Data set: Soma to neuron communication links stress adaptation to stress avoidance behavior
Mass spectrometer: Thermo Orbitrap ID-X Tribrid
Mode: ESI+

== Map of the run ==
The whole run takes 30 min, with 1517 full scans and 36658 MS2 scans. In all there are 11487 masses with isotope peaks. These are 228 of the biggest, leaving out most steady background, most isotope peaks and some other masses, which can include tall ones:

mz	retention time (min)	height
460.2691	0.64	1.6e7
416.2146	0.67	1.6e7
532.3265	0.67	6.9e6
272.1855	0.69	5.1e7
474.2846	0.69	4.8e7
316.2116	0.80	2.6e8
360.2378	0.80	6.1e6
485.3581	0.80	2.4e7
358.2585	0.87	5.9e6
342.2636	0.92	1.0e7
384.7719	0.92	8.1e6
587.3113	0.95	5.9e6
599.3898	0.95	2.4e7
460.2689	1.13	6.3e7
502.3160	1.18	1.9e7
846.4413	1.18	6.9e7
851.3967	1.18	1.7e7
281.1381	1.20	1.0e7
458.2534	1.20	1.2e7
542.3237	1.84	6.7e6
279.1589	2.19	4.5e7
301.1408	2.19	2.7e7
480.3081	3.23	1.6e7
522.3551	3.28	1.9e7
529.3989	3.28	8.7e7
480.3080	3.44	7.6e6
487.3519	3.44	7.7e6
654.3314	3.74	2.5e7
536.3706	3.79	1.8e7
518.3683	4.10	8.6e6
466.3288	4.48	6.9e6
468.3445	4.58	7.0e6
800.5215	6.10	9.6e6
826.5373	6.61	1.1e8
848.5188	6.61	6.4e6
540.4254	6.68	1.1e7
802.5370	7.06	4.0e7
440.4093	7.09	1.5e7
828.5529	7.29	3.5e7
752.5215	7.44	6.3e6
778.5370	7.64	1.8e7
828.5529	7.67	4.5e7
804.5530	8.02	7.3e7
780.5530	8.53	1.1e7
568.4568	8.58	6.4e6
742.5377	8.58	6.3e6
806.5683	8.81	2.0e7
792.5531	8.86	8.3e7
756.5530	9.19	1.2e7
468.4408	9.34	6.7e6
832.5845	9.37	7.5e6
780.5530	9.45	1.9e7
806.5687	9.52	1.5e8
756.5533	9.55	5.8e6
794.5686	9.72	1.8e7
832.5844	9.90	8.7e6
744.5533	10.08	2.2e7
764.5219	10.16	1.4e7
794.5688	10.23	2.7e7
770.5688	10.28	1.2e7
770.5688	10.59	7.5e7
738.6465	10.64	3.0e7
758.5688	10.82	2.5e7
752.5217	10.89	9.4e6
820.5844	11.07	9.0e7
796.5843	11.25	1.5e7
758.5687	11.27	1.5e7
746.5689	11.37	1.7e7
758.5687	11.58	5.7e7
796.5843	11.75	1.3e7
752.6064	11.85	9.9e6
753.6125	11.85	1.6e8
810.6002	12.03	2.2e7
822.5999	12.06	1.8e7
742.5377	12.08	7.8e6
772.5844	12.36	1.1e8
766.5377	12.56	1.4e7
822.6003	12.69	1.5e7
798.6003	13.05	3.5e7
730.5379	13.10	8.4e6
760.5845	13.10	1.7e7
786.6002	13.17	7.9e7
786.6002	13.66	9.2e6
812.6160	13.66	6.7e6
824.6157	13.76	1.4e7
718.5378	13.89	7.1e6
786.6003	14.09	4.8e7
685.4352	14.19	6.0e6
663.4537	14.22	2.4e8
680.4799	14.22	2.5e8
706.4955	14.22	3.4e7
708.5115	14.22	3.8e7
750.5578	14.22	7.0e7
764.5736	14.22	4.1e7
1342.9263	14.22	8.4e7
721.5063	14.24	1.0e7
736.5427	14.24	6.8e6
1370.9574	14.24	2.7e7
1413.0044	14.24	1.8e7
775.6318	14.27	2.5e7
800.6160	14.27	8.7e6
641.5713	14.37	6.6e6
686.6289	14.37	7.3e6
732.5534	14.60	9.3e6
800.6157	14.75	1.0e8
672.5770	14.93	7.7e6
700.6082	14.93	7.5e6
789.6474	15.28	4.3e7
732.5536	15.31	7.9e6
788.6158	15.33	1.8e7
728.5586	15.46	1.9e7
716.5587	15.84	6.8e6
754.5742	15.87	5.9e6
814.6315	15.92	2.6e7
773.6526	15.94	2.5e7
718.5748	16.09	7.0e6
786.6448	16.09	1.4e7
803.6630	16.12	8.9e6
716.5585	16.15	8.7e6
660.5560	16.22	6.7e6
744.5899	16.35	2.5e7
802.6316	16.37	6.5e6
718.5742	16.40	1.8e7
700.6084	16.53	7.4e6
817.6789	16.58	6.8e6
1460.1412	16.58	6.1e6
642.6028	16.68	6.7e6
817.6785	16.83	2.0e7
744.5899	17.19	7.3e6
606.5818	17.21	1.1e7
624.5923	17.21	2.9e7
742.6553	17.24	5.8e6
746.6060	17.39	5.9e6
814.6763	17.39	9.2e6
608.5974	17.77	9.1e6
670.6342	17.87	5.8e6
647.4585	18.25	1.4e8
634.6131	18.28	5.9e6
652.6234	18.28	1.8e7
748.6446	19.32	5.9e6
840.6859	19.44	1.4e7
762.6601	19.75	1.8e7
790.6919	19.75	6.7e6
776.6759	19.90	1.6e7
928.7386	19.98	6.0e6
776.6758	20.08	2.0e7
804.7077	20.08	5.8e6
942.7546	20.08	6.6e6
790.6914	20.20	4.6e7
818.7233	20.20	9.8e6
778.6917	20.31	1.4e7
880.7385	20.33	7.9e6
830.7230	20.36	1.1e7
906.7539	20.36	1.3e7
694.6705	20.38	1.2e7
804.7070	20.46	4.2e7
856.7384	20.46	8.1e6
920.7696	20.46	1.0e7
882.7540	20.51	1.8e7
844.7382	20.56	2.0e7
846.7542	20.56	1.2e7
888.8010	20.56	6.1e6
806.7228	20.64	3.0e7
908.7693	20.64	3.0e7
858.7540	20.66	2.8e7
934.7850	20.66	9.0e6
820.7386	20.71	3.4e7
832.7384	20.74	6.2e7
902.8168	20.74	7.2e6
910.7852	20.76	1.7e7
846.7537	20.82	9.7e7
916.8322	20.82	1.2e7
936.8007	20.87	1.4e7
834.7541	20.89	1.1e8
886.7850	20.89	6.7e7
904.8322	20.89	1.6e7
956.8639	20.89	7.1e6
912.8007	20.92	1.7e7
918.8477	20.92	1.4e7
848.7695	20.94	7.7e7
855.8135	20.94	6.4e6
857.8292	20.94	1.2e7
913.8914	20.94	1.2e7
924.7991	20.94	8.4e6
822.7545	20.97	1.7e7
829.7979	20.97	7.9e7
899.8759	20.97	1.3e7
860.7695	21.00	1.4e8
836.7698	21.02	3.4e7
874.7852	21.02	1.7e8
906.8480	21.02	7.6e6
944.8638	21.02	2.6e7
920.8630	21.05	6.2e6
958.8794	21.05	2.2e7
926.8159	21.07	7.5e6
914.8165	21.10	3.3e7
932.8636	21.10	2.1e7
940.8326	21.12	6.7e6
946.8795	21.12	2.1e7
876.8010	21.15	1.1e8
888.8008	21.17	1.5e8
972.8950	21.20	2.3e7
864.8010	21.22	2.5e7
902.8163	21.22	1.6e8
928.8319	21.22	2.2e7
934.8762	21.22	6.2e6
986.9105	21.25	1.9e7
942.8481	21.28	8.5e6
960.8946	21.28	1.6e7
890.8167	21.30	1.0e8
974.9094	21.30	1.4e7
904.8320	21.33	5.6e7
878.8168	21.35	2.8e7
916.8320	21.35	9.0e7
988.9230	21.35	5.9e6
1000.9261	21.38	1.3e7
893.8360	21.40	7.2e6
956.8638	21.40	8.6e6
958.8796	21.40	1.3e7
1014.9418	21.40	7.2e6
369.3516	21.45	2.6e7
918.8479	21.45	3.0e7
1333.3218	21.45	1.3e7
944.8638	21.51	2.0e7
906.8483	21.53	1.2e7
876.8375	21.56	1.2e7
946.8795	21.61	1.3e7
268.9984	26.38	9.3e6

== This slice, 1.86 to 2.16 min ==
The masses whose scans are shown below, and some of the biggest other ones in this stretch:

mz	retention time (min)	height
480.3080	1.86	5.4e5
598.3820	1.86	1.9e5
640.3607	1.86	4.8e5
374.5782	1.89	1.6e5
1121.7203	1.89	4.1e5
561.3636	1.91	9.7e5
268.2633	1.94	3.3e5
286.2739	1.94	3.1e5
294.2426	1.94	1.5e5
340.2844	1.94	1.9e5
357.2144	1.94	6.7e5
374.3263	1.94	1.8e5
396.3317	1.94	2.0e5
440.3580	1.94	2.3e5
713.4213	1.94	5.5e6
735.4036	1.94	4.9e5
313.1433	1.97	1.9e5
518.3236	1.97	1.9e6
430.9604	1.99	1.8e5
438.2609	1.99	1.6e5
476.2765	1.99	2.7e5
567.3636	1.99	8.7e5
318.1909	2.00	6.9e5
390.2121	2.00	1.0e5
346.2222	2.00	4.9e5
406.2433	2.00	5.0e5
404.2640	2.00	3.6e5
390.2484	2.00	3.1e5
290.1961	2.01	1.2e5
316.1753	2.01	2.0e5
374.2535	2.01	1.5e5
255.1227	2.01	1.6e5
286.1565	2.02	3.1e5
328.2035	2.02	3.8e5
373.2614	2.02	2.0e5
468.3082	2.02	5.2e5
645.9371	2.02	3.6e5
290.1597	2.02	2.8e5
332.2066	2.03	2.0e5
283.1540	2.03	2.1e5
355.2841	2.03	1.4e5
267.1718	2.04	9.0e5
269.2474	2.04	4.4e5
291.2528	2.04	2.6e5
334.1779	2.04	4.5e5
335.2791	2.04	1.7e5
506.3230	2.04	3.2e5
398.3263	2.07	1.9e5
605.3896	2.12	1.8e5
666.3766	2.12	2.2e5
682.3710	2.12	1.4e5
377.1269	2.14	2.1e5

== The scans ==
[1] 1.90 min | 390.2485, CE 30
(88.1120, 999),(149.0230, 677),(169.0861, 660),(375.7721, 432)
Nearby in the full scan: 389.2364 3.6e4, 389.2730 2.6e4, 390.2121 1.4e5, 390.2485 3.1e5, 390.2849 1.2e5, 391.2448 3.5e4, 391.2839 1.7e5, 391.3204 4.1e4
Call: Ion formula probably C19H36NO7+. This scan alone may not settle the call. (p = 0.74).
Peak formulas, by exact mass:
- 169.0861 C9H13O3+
- 149.0230 C8H5O3+
- 88.1120 C5H14N+

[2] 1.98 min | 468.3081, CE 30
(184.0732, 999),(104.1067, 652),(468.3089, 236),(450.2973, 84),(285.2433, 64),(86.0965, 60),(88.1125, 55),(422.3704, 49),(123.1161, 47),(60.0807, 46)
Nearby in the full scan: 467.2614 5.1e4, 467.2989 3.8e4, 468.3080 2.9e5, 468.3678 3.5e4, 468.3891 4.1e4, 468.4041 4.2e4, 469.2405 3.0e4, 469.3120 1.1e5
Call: Fragments are those of a lysophosphatidylcholine. Mass fits LPC 14:0, C22H46NO7P, as [M+H]+.
Peak formulas, by exact mass:
- 468.3089 precursor
- 450.2973 C22H45NO6P+ (H2O lost)
- 184.0732 C5H15NO4P+
- 123.1161 C9H15+
- 104.1067 C5H14NO+
- 88.1125 C5H14N+
- 86.0965 C5H12N+
- 60.0807 C3H10N+

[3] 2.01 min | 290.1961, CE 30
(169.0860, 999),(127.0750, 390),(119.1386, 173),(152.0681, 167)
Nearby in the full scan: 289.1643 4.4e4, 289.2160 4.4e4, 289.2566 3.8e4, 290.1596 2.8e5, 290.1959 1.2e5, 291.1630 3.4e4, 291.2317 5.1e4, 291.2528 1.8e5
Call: Ion formula probably C14H28NO5+. This scan alone may not settle the call. Much of the strong signal is not assigned to this ion. The spectrum may be mixed.

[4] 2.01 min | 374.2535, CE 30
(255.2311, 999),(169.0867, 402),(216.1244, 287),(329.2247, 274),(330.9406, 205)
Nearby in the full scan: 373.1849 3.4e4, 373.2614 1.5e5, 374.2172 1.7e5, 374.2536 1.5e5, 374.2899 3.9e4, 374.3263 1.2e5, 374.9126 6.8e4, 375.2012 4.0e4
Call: The ion is C19H36NO6+. This scan alone may not settle the call. The spectrum may be mixed.

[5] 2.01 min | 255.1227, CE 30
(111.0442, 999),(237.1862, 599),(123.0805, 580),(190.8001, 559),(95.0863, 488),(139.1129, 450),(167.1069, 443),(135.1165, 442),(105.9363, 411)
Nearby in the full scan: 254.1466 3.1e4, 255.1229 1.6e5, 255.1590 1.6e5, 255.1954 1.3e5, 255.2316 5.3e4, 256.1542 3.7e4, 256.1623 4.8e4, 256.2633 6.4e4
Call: Ion formula probably C13H19O5+. This scan alone may not settle the call. (p = 0.88) The spectrum may be mixed.
Peak formulas, by exact mass:
- 167.1069 C10H15O2+ (C3H4O3 lost)
- 135.1165 C10H15+ (C3H4O5 lost)
- 123.0805 C8H11O+ (C5H8O4 lost)
- 111.0442 C6H7O2+ (C7H12O3 lost)
- 95.0863 C7H11+ (C6H8O5 lost)

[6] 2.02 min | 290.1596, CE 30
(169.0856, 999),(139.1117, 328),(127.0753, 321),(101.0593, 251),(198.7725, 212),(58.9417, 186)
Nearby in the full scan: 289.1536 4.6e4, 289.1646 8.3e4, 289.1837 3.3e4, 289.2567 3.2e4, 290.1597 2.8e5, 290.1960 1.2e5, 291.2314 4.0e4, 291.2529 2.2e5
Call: Likely formula C13H20O6 ([M+NH4]+, ion C13H24NO6+). (p = 0.89).
Peak formulas, by exact mass:
- 169.0856 C9H13O3+ (C4H11NO3 lost)
- 139.1117 C9H15O+ (C4H9NO5 lost)
- 127.0753 C7H11O2+ (C6H13NO4 lost)
- 101.0593 C5H9O2+ (C8H15NO4 lost)

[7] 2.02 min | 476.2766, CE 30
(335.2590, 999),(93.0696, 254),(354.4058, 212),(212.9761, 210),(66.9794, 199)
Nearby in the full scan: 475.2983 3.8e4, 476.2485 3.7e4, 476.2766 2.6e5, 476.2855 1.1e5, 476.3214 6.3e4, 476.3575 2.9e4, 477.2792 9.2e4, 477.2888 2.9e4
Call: [M+H]+ of LPE 18:3, C23H42NO7P (rule-based lipid annotation).
Peak formulas, by exact mass:
- 93.0696 C7H9+

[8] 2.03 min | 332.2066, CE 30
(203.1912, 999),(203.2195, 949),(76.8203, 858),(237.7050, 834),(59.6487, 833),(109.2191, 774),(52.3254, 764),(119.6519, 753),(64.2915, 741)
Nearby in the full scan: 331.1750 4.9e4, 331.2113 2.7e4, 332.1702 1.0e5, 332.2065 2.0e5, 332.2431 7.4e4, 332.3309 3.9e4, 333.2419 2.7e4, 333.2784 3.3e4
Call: Ion formula probably C16H30NO6+. This scan alone may not settle the call. Much of the strong signal is not assigned to this ion. The spectrum may be mixed.

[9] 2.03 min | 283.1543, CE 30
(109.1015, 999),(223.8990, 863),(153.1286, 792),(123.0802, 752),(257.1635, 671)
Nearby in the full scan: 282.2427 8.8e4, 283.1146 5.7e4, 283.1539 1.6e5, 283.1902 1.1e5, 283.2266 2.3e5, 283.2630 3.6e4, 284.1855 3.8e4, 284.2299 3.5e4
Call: Ion formula probably C15H23O5+. This scan alone may not settle the call. The spectrum may be mixed.

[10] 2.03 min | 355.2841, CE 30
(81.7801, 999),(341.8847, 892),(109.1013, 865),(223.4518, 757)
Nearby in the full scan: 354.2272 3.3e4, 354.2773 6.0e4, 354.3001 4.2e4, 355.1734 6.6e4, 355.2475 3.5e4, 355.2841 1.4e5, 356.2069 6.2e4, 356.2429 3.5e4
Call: The ion is C21H39O4+. This ion alone may not settle the call. Much of the strong signal is not assigned to this ion. The spectrum may be mixed.

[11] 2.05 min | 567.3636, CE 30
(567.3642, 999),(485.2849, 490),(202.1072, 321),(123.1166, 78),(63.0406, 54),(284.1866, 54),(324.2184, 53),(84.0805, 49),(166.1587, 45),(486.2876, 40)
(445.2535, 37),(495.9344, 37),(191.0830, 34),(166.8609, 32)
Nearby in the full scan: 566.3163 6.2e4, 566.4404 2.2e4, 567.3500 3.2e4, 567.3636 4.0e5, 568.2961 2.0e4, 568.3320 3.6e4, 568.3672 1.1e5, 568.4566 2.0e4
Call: Likely formula C30H50N2O8 ([M+H]+, ion C30H51N2O8+). (p = 0.73).
Peak formulas, by exact mass:
- 567.3642 precursor
- 485.2849 C24H41N2O8+ (C6H10 lost)
- 445.2535 C21H37N2O8+ (C9H14 lost)
- 202.1072 C9H16NO4+
- 166.1587 C11H20N+
- 123.1166 C9H15+
- 84.0805 C5H10N+

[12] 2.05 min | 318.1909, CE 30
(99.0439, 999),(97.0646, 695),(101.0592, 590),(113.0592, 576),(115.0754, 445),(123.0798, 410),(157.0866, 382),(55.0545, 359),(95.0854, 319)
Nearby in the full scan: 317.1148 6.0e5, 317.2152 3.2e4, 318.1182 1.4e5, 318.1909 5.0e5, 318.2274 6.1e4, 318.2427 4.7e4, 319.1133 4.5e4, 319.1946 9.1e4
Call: Ion formula probably C15H28NO6+. (p = 0.87).
Peak formulas, by exact mass:
- 157.0866 C8H13O3+ (C7H15NO3 lost)
- 123.0798 C8H11O+ (C7H17NO5 lost)
- 115.0754 C6H11O2+
- 113.0592 C6H9O2+
- 101.0592 C5H9O2+
- 99.0439 C5H7O2+
- 97.0646 C6H9O+
- 95.0854 C7H11+
- 55.0545 C4H7+

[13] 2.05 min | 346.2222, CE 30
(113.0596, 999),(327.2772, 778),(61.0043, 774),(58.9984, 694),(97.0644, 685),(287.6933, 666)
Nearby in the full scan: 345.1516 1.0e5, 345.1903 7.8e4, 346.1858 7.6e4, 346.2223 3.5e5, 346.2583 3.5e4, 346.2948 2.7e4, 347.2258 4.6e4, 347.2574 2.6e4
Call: Ion formula probably C17H32NO6+. This scan alone may not settle the call. Much of the strong signal is not assigned to this ion.

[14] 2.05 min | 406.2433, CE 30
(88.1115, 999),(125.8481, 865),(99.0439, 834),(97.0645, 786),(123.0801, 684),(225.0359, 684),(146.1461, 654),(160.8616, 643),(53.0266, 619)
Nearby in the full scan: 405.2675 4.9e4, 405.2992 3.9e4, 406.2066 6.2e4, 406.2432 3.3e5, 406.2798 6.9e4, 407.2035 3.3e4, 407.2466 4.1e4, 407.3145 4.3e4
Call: Ion formula probably C19H36NO8+. This scan alone may not settle the call. (p = 0.88).
Peak formulas, by exact mass:
- 123.0801 C8H11O+
- 99.0439 C5H7O2+
- 97.0645 C6H9O+
- 88.1115 C5H14N+

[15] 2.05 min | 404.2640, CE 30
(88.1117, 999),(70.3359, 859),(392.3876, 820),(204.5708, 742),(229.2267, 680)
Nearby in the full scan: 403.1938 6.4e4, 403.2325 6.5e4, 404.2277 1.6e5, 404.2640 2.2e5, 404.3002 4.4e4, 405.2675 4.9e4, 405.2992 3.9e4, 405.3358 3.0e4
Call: Ion formula probably C20H38NO7+. This scan alone may not settle the call. Much of the strong signal is not assigned to this ion. The spectrum may be mixed.

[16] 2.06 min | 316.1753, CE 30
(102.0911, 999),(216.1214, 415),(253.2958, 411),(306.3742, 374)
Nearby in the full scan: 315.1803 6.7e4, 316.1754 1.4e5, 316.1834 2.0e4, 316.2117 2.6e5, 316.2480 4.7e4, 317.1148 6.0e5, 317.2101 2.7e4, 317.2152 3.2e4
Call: The ion is C15H26NO6+. This scan alone may not settle the call. The spectrum may be mixed.

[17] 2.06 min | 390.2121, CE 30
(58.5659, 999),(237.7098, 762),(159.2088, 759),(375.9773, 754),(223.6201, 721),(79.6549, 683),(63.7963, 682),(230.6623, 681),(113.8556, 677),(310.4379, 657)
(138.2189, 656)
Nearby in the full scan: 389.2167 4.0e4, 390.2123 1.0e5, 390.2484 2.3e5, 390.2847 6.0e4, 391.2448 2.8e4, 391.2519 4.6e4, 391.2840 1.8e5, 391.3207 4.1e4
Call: Ion formula probably C18H32NO8+. This scan alone may not settle the call. Much of the strong signal is not assigned to this ion. The spectrum may be mixed.

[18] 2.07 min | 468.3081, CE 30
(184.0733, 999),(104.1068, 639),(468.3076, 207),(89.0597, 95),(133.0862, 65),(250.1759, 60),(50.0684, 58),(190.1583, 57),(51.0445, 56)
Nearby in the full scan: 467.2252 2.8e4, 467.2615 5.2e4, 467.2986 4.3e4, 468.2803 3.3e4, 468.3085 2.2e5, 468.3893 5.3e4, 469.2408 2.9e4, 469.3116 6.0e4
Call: LPC 14:0, C22H46NO7P, [M+H]+; lysophosphatidylcholine by its class-specific fragments.
Peak formulas, by exact mass:
- 468.3076 precursor
- 190.1583 C13H20N+
- 184.0733 C5H15NO4P+
- 133.0862 C6H13O3+
- 104.1068 C5H14NO+
- 89.0597 C4H9O2+

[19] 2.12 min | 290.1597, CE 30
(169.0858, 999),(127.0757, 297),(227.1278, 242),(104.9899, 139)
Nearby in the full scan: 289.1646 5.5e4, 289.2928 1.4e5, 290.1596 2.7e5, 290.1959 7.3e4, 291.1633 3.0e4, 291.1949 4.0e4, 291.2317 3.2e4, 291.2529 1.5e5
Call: The ion is C13H24NO6+. (p = 0.98).
Peak formulas, by exact mass:
- 227.1278 C12H19O4+ (CH5NO2 lost)
- 169.0858 C9H13O3+ (C4H11NO3 lost)
- 127.0757 C7H11O2+ (C6H13NO4 lost)

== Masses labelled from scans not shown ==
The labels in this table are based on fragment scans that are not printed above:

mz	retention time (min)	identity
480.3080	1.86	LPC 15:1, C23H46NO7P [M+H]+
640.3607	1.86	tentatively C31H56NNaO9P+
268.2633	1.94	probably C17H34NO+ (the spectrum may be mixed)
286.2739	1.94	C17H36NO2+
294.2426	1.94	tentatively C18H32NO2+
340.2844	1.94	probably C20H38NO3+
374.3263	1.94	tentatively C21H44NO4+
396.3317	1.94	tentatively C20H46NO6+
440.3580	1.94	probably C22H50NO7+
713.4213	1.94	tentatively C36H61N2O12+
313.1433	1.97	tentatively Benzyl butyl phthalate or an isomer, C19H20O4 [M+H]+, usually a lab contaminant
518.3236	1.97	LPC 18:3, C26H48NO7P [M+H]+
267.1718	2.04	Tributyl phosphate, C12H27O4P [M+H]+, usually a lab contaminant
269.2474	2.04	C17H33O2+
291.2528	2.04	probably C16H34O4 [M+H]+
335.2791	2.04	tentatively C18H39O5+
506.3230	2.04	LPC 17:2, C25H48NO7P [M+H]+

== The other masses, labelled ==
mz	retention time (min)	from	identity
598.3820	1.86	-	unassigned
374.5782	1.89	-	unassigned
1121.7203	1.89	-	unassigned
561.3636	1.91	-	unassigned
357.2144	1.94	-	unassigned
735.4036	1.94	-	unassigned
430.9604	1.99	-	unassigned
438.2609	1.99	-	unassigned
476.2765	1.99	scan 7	LPE 18:3, C23H42NO7P [M+H]+
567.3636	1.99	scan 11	probably C30H50N2O8 [M+H]+
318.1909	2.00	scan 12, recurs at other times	tentatively C15H28NO6+ (perhaps background, or a peak's tail)
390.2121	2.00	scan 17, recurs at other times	tentatively C18H32NO8+ (the spectrum may be mixed) (perhaps background, or a peak's tail)
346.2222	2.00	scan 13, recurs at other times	tentatively C17H32NO6+ (the spectrum may be mixed) (perhaps background, or a peak's tail)
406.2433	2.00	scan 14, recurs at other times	tentatively C19H36NO8+ (perhaps background, or a peak's tail)
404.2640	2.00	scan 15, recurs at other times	tentatively C20H38NO7+ (the spectrum may be mixed) (perhaps background, or a peak's tail)
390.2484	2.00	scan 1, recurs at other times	tentatively C19H36NO7+ (perhaps background, or a peak's tail)
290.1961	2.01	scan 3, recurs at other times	tentatively C14H28NO5+ (the spectrum may be mixed) (perhaps background, or a peak's tail)
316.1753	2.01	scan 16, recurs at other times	probably C15H26NO6+ (the spectrum may be mixed) (perhaps background, or a peak's tail)
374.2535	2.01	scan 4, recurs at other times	probably C19H36NO6+ (the spectrum may be mixed) (perhaps background, or a peak's tail)
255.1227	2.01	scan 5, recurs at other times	tentatively C13H19O5+ (the spectrum may be mixed) (perhaps background, or a peak's tail)
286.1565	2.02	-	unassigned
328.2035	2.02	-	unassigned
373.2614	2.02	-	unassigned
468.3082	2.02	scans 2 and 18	LPC 14:0, C22H46NO7P [M+H]+
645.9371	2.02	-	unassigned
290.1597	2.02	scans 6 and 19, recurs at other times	probably C13H20O6 [M+NH4]+ (perhaps background, or a peak's tail)
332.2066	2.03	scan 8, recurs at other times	tentatively C16H30NO6+ (the spectrum may be mixed) (perhaps background, or a peak's tail)
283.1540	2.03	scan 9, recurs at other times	tentatively C15H23O5+ (the spectrum may be mixed) (perhaps background, or a peak's tail)
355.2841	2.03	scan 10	probably C21H39O4+ (the spectrum may be mixed)
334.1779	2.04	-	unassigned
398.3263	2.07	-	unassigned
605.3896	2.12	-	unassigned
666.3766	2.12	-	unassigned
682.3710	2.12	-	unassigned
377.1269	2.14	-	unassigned